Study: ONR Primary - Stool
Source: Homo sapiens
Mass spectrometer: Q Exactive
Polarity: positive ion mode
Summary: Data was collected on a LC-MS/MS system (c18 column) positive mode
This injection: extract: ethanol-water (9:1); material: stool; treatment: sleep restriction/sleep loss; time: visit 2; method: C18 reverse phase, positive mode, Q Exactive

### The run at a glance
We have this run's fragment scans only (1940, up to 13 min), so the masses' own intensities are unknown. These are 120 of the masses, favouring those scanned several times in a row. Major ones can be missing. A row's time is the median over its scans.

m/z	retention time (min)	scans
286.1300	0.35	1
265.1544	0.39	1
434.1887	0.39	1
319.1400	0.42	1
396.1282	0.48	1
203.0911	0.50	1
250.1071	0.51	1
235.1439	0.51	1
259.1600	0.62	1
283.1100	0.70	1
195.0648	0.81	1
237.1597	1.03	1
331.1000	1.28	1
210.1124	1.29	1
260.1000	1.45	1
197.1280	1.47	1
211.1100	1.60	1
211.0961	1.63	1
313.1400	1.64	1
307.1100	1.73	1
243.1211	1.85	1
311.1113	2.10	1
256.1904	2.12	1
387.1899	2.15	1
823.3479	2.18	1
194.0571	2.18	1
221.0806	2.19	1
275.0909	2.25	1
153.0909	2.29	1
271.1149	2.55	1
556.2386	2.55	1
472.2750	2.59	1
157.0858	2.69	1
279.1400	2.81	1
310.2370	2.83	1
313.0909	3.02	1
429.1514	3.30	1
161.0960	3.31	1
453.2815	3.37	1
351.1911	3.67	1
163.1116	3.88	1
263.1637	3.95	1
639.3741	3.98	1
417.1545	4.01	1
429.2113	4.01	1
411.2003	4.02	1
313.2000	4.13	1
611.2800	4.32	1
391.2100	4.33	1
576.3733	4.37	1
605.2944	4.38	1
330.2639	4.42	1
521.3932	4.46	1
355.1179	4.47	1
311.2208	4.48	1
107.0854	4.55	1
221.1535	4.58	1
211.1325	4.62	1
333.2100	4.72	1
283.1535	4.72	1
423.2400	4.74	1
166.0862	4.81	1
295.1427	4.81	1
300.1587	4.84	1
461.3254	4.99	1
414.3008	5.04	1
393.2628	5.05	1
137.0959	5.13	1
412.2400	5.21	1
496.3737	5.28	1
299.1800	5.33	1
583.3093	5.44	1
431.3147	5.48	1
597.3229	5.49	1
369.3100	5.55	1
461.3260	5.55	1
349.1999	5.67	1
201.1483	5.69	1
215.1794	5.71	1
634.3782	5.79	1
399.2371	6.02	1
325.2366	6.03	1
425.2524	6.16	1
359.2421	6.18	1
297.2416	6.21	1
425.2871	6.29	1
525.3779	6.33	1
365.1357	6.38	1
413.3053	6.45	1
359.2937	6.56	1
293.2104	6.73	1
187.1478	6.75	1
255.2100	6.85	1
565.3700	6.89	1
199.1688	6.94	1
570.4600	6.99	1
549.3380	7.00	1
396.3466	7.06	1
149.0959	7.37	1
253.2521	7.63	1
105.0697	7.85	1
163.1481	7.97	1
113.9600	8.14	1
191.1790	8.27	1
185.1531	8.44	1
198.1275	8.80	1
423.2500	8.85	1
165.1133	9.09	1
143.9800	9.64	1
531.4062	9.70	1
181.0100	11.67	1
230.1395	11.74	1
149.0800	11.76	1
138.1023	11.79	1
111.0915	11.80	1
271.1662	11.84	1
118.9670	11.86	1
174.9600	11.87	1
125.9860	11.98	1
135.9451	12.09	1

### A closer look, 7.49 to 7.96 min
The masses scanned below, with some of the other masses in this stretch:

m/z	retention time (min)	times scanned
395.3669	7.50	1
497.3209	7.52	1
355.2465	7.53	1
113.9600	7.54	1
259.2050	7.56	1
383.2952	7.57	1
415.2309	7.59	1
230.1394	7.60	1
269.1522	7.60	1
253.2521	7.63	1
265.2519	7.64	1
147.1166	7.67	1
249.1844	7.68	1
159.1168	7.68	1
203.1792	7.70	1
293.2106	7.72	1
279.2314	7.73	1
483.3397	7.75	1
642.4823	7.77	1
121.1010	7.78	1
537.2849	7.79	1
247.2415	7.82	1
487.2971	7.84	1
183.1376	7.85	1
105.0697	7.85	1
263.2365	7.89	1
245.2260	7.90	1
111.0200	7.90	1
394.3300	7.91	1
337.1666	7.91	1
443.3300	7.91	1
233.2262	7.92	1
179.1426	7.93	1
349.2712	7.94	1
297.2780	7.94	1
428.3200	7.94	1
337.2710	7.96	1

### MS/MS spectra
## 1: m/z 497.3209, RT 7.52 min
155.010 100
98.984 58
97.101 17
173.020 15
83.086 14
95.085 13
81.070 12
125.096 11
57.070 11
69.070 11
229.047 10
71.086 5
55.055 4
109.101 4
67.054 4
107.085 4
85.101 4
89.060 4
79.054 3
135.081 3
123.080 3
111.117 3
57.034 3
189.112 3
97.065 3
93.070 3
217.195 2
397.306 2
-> [M+H]+ of LPG O-18:1, C24H49O8P.
Peak formulas, by exact mass: 55.055 C4H7+ | 57.070 C4H9+ | 67.054 C5H7+ | 69.070 C5H9+ | 71.086 C5H11+ | 81.070 C6H9+ | 83.086 C6H11+ | 95.085 C7H11+ | 97.101 C7H13+ | 98.984 H4O4P+ | 109.101 C8H13+ | 125.096 C8H13O+ | 155.010 C3H8O5P+ | 173.020 C3H10O6P+ | 229.047 C6H14O7P+

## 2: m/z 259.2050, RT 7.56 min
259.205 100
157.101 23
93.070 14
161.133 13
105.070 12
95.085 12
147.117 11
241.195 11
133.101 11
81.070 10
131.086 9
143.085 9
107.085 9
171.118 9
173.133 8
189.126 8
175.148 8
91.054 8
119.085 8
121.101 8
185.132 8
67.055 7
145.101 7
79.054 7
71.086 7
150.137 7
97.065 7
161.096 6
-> Ion formula C18H27O+; adduct and structure open. Class: Fatty Acyls.
Peak formulas, by exact mass: 67.055 C5H7+ | 71.086 C5H11+ | 79.054 C6H7+ | 81.070 C6H9+ | 91.054 C7H7+ | 93.070 C7H9+ | 95.085 C7H11+ | 97.065 C6H9O+ | 105.070 C8H9+ | 107.085 C8H11+ | 119.085 C9H11+ | 131.086 C10H11+ | 133.101 C10H13+ | 143.085 C11H11+ | 145.101 C11H13+ | 147.117 C11H15+ | 157.101 C12H13+ | 161.096 C11H13O+ | 161.133 C12H17+ | 173.133 C13H17+ | 175.148 C13H19+ | 185.132 C14H17+ | 241.195 C18H25+ | 259.205 precursor

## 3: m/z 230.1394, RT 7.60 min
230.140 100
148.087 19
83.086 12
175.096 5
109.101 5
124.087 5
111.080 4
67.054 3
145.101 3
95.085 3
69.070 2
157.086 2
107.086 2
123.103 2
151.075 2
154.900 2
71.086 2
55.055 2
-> Tentative composition C12H16N5+. This scan alone may not settle the call.
Possible structures for C12H15N5 [M+H]+ (probability): Cc1cc(Nc2cc(C)nc(C)n2)nc(C)n1 (0.25) | Cc1cc(Nc2nc(C)cc(C)n2)nc(C)n1 (in silico) (0.03) | none of these (0.72)
Peak formulas, by exact mass: 55.055 C4H7+ | 67.054 C5H7+ | 69.070 C5H9+ | 71.086 C5H11+ | 83.086 C6H11+ | 95.085 C7H11+ | 107.086 C8H11+ | 109.101 C8H13+ | 124.087 C6H10N3+ | 148.087 C8H10N3+ | 230.140 precursor

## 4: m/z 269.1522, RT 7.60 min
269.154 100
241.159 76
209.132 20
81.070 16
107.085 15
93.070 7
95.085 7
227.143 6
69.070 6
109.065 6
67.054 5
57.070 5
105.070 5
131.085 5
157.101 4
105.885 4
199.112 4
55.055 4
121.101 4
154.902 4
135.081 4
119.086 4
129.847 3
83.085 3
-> Mass differences fit C2H4O2 to 209.132. Low-mass fragments fit 157.101 C12H13+, 131.085 C10H11+, 119.086 C9H11+, 109.065 C7H9O+, 107.085 C8H11+, 105.070 C8H9+, 95.085 C7H11+, 93.070 C7H9+, 81.070 C6H9+, 69.070 C5H9+, 67.054 C5H7+, 57.070 C4H9+, 55.055 C4H7+. Tentative formulas, best first: C18H21O2+ 0.41.

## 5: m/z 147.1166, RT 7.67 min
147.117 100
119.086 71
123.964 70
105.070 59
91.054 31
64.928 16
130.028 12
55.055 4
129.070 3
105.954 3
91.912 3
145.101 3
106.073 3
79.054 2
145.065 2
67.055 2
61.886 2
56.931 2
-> Tentative composition C11H15+.
Peak formulas, by exact mass: 55.055 C4H7+ | 91.054 C7H7+ | 105.070 C8H9+ | 119.086 C9H11+ | 147.117 precursor

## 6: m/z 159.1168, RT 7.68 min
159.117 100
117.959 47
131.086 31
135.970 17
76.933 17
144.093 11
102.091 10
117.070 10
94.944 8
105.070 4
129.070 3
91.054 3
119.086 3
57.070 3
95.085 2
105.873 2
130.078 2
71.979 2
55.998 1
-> Tentative composition C12H15+. Possibly formed in the source.

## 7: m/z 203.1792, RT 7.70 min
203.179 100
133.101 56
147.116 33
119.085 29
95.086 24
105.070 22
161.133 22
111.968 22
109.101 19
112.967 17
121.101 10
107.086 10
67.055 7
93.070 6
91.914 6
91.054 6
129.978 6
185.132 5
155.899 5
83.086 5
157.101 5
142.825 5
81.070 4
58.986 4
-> Ion formula C15H23+; adduct and structure open.
Peak formulas, by exact mass: 67.055 C5H7+ | 81.070 C6H9+ | 83.086 C6H11+ | 91.054 C7H7+ | 93.070 C7H9+ | 95.086 C7H11+ | 105.070 C8H9+ | 107.086 C8H11+ | 109.101 C8H13+ | 119.085 C9H11+ | 133.101 C10H13+ | 147.116 C11H15+ | 161.133 C12H17+ | 203.179 precursor

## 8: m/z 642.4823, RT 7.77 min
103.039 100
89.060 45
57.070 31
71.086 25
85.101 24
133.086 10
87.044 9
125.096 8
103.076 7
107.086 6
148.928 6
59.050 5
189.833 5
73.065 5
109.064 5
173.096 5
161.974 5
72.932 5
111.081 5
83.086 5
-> Low-mass fragments fit 133.086 C6H13O3+, 125.096 C8H13O+, 107.086 C8H11+, 103.076 C5H11O2+, 103.039 C4H7O3+, 89.060 C4H9O2+, 87.044 C4H7O2+, 85.101 C6H13+, 73.065 C4H9O+, 71.086 C5H11+, 59.050 C3H7O+, 57.070 C4H9+.

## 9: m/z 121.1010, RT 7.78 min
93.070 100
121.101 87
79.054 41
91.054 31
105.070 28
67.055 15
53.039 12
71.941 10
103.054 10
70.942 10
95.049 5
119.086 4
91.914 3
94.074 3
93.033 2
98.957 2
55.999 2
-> Ion formula C9H13+; adduct and structure open.
Peak formulas, by exact mass: 53.039 C4H5+ | 67.055 C5H7+ | 79.054 C6H7+ | 91.054 C7H7+ | 93.070 C7H9+ | 105.070 C8H9+

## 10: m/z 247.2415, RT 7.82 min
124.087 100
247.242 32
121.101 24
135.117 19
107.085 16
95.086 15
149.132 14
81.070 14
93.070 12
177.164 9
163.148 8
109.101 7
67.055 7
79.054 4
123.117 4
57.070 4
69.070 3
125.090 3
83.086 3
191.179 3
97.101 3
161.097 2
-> Ion formula C18H31+; adduct and structure open.
Possible structures (probability): octadeca-7,9,12-trien-6-ol, CCCCCC=CCC=CC=CC(O)CCCCC as [M+H-H2O]+ (0.16) | octadeca-9,12,15-trien-8-ol, CCC=CCC=CCC=CC(O)CCCCCCC as [M+H-H2O]+ (0.08) | octadeca-3,6,9,12-tetraene, CCC=CCC=CCC=CCC=CCCCCC as [M+H]+ (0.06) | none of these (0.70)
Peak formulas, by exact mass: 67.055 C5H7+ | 79.054 C6H7+ | 81.070 C6H9+ | 93.070 C7H9+ | 95.086 C7H11+ | 107.085 C8H11+ | 109.101 C8H13+ | 135.117 C10H15+ | 149.132 C11H17+ | 163.148 C12H19+ | 177.164 C13H21+ | 247.242 precursor

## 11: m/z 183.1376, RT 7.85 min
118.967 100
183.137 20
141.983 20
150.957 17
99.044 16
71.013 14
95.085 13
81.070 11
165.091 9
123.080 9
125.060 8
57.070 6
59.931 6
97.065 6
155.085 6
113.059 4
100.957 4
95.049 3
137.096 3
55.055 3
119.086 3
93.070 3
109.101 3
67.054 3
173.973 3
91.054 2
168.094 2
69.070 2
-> Tentative composition C11H19O2+. Much of the strong signal is not assigned to this ion.

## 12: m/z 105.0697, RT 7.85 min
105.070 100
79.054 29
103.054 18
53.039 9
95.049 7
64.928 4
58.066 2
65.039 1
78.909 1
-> Ion formula C8H9+; adduct and structure open.
Peak formulas, by exact mass: 53.039 C4H5+ | 79.054 C6H7+ | 105.070 precursor

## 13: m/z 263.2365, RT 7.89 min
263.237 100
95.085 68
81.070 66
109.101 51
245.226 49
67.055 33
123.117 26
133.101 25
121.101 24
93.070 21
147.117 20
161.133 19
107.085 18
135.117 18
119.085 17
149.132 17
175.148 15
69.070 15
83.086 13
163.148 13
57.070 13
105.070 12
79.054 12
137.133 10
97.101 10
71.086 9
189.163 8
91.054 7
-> Ion formula C18H31O+; adduct and structure open. Class: Fatty Acyls. Possibly formed in the source.
Peak formulas, by exact mass: 57.070 C4H9+ | 67.055 C5H7+ | 69.070 C5H9+ | 71.086 C5H11+ | 79.054 C6H7+ | 81.070 C6H9+ | 83.086 C6H11+ | 91.054 C7H7+ | 93.070 C7H9+ | 95.085 C7H11+ | 97.101 C7H13+ | 105.070 C8H9+ | 107.085 C8H11+ | 109.101 C8H13+ | 119.085 C9H11+ | 123.117 C9H15+ | 133.101 C10H13+ | 135.117 C10H15+ | 137.133 C10H17+ | 147.117 C11H15+ | 149.132 C11H17+ | 161.133 C12H17+ | 163.148 C12H19+ | 175.148 C13H19+ | 189.163 C14H21+ | 245.226 C18H29+ | 263.237 precursor

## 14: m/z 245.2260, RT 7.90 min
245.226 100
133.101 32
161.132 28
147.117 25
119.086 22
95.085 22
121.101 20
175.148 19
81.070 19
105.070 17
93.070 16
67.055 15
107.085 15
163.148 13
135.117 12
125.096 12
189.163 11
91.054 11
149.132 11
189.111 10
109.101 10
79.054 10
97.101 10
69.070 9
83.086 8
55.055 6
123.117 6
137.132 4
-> Ion formula C18H29+; adduct and structure open.
Peak formulas, by exact mass: 55.055 C4H7+ | 67.055 C5H7+ | 69.070 C5H9+ | 79.054 C6H7+ | 81.070 C6H9+ | 83.086 C6H11+ | 91.054 C7H7+ | 93.070 C7H9+ | 95.085 C7H11+ | 97.101 C7H13+ | 105.070 C8H9+ | 107.085 C8H11+ | 109.101 C8H13+ | 119.086 C9H11+ | 123.117 C9H15+ | 133.101 C10H13+ | 135.117 C10H15+ | 137.132 C10H17+ | 147.117 C11H15+ | 149.132 C11H17+ | 161.132 C12H17+ | 163.148 C12H19+ | 175.148 C13H19+ | 189.163 C14H21+ | 245.226 precursor

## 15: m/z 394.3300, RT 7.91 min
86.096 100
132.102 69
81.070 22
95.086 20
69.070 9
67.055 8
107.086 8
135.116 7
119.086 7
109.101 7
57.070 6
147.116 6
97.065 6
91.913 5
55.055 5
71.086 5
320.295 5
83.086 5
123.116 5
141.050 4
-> Lipid FA 18:2 amide of leucine (C24H43NO3, [M+H]+), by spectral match.
Peak formulas, by exact mass: 55.055 C4H7+ | 57.070 C4H9+ | 67.055 C5H7+ | 69.070 C5H9+ | 71.086 C5H11+ | 81.070 C6H9+ | 83.086 C6H11+ | 86.096 C5H12N+ | 95.086 C7H11+ | 97.065 C6H9O+ | 107.086 C8H11+ | 109.101 C8H13+ | 119.086 C9H11+ | 123.116 C9H15+ | 132.102 C6H14NO2+ | 135.116 C10H15+ | 147.116 C11H15+

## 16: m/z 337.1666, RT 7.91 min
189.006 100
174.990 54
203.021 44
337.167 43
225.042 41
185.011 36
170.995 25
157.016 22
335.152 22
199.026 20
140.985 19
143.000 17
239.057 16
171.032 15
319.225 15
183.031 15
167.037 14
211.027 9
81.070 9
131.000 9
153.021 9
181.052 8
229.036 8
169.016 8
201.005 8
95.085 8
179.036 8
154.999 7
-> Reads as metal adduct ion.

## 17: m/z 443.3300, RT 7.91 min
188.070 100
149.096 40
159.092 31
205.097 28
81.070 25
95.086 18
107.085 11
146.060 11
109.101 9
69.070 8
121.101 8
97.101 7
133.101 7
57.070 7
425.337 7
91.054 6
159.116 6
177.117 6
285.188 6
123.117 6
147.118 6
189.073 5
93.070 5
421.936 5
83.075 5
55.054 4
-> Tentative formulas, best first: C24H47N2O3S+ 0.62. If right, neutral C24H46N2O3S, [M+H]+. Assuming C24H47N2O3S+: assigned product ions: 285.188 C16H29O2S+, 159.116 C12H15+, 159.092 C10H11N2+, 149.096 C10H13O+, 147.118 C11H15+, 146.060 C9H8NO+, 133.101 C10H13+, 123.117 C9H15+, 109.101 C8H13+, 107.085 C8H11+, 97.101 C7H13+, 95.086 C7H11+, 93.070 C7H9+, 91.054 C7H7+, 81.070 C6H9+, 69.070 C5H9+, 57.070 C4H9+.

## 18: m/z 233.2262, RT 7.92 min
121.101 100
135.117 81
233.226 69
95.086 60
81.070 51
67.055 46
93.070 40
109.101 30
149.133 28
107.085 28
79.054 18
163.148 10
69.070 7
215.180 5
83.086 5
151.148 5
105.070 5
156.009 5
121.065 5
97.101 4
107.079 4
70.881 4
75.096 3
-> Ion formula C17H29+; adduct and structure open.
Peak formulas, by exact mass: 67.055 C5H7+ | 69.070 C5H9+ | 79.054 C6H7+ | 81.070 C6H9+ | 83.086 C6H11+ | 93.070 C7H9+ | 95.086 C7H11+ | 97.101 C7H13+ | 105.070 C8H9+ | 107.085 C8H11+ | 109.101 C8H13+ | 135.117 C10H15+ | 149.133 C11H17+ | 151.148 C11H19+ | 163.148 C12H19+ | 233.226 precursor

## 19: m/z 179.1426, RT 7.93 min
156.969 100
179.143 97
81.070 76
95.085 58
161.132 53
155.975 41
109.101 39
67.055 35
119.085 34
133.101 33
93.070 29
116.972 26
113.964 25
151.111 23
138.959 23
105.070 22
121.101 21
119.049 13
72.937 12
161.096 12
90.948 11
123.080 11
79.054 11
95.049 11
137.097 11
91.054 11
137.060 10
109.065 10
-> Ion formula C12H19O+; adduct and structure open.
Peak formulas, by exact mass: 67.055 C5H7+ | 79.054 C6H7+ | 81.070 C6H9+ | 91.054 C7H7+ | 93.070 C7H9+ | 95.049 C6H7O+ | 95.085 C7H11+ | 105.070 C8H9+ | 109.065 C7H9O+ | 109.101 C8H13+ | 119.085 C9H11+ | 123.080 C8H11O+ | 133.101 C10H13+ | 137.097 C9H13O+ | 151.111 C10H15O+ | 161.132 C12H17+ | 179.143 precursor

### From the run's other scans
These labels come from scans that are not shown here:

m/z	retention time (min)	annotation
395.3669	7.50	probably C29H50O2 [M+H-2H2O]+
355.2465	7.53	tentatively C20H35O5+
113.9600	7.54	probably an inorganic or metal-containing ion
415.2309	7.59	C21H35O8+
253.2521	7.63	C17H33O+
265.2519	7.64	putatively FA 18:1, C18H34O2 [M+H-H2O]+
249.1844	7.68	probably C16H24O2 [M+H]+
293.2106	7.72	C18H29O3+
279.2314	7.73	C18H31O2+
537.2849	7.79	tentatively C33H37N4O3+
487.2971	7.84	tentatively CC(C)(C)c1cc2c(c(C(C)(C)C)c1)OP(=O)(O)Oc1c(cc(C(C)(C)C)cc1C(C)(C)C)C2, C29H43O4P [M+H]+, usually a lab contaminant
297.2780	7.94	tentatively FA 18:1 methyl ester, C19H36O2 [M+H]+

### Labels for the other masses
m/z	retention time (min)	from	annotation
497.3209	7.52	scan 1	LPG O-18:1, C24H49O8P [M+H]+
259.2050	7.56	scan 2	C18H27O+
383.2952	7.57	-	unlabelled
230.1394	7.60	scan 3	tentatively C12H16N5+
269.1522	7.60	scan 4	unlabelled
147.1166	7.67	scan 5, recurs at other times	tentatively C11H15+ (perhaps background, or a peak's tail)
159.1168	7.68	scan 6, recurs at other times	tentatively C12H15+ (perhaps background, or a peak's tail)
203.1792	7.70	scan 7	C15H23+
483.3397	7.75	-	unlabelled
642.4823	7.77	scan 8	unlabelled
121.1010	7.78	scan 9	C9H13+
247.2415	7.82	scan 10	C18H31+
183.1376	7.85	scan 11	tentatively C11H19O2+ (the spectrum may be mixed)
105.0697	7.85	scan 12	C8H9+
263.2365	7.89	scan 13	C18H31O+
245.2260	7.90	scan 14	C18H29+
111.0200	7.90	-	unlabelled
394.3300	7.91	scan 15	putatively FA 18:2 amide of leucine, C24H43NO3 [M+H]+
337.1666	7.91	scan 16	probably a metal adduct ion
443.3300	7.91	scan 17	unlabelled
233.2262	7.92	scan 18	C17H29+
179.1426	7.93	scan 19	C12H19O+
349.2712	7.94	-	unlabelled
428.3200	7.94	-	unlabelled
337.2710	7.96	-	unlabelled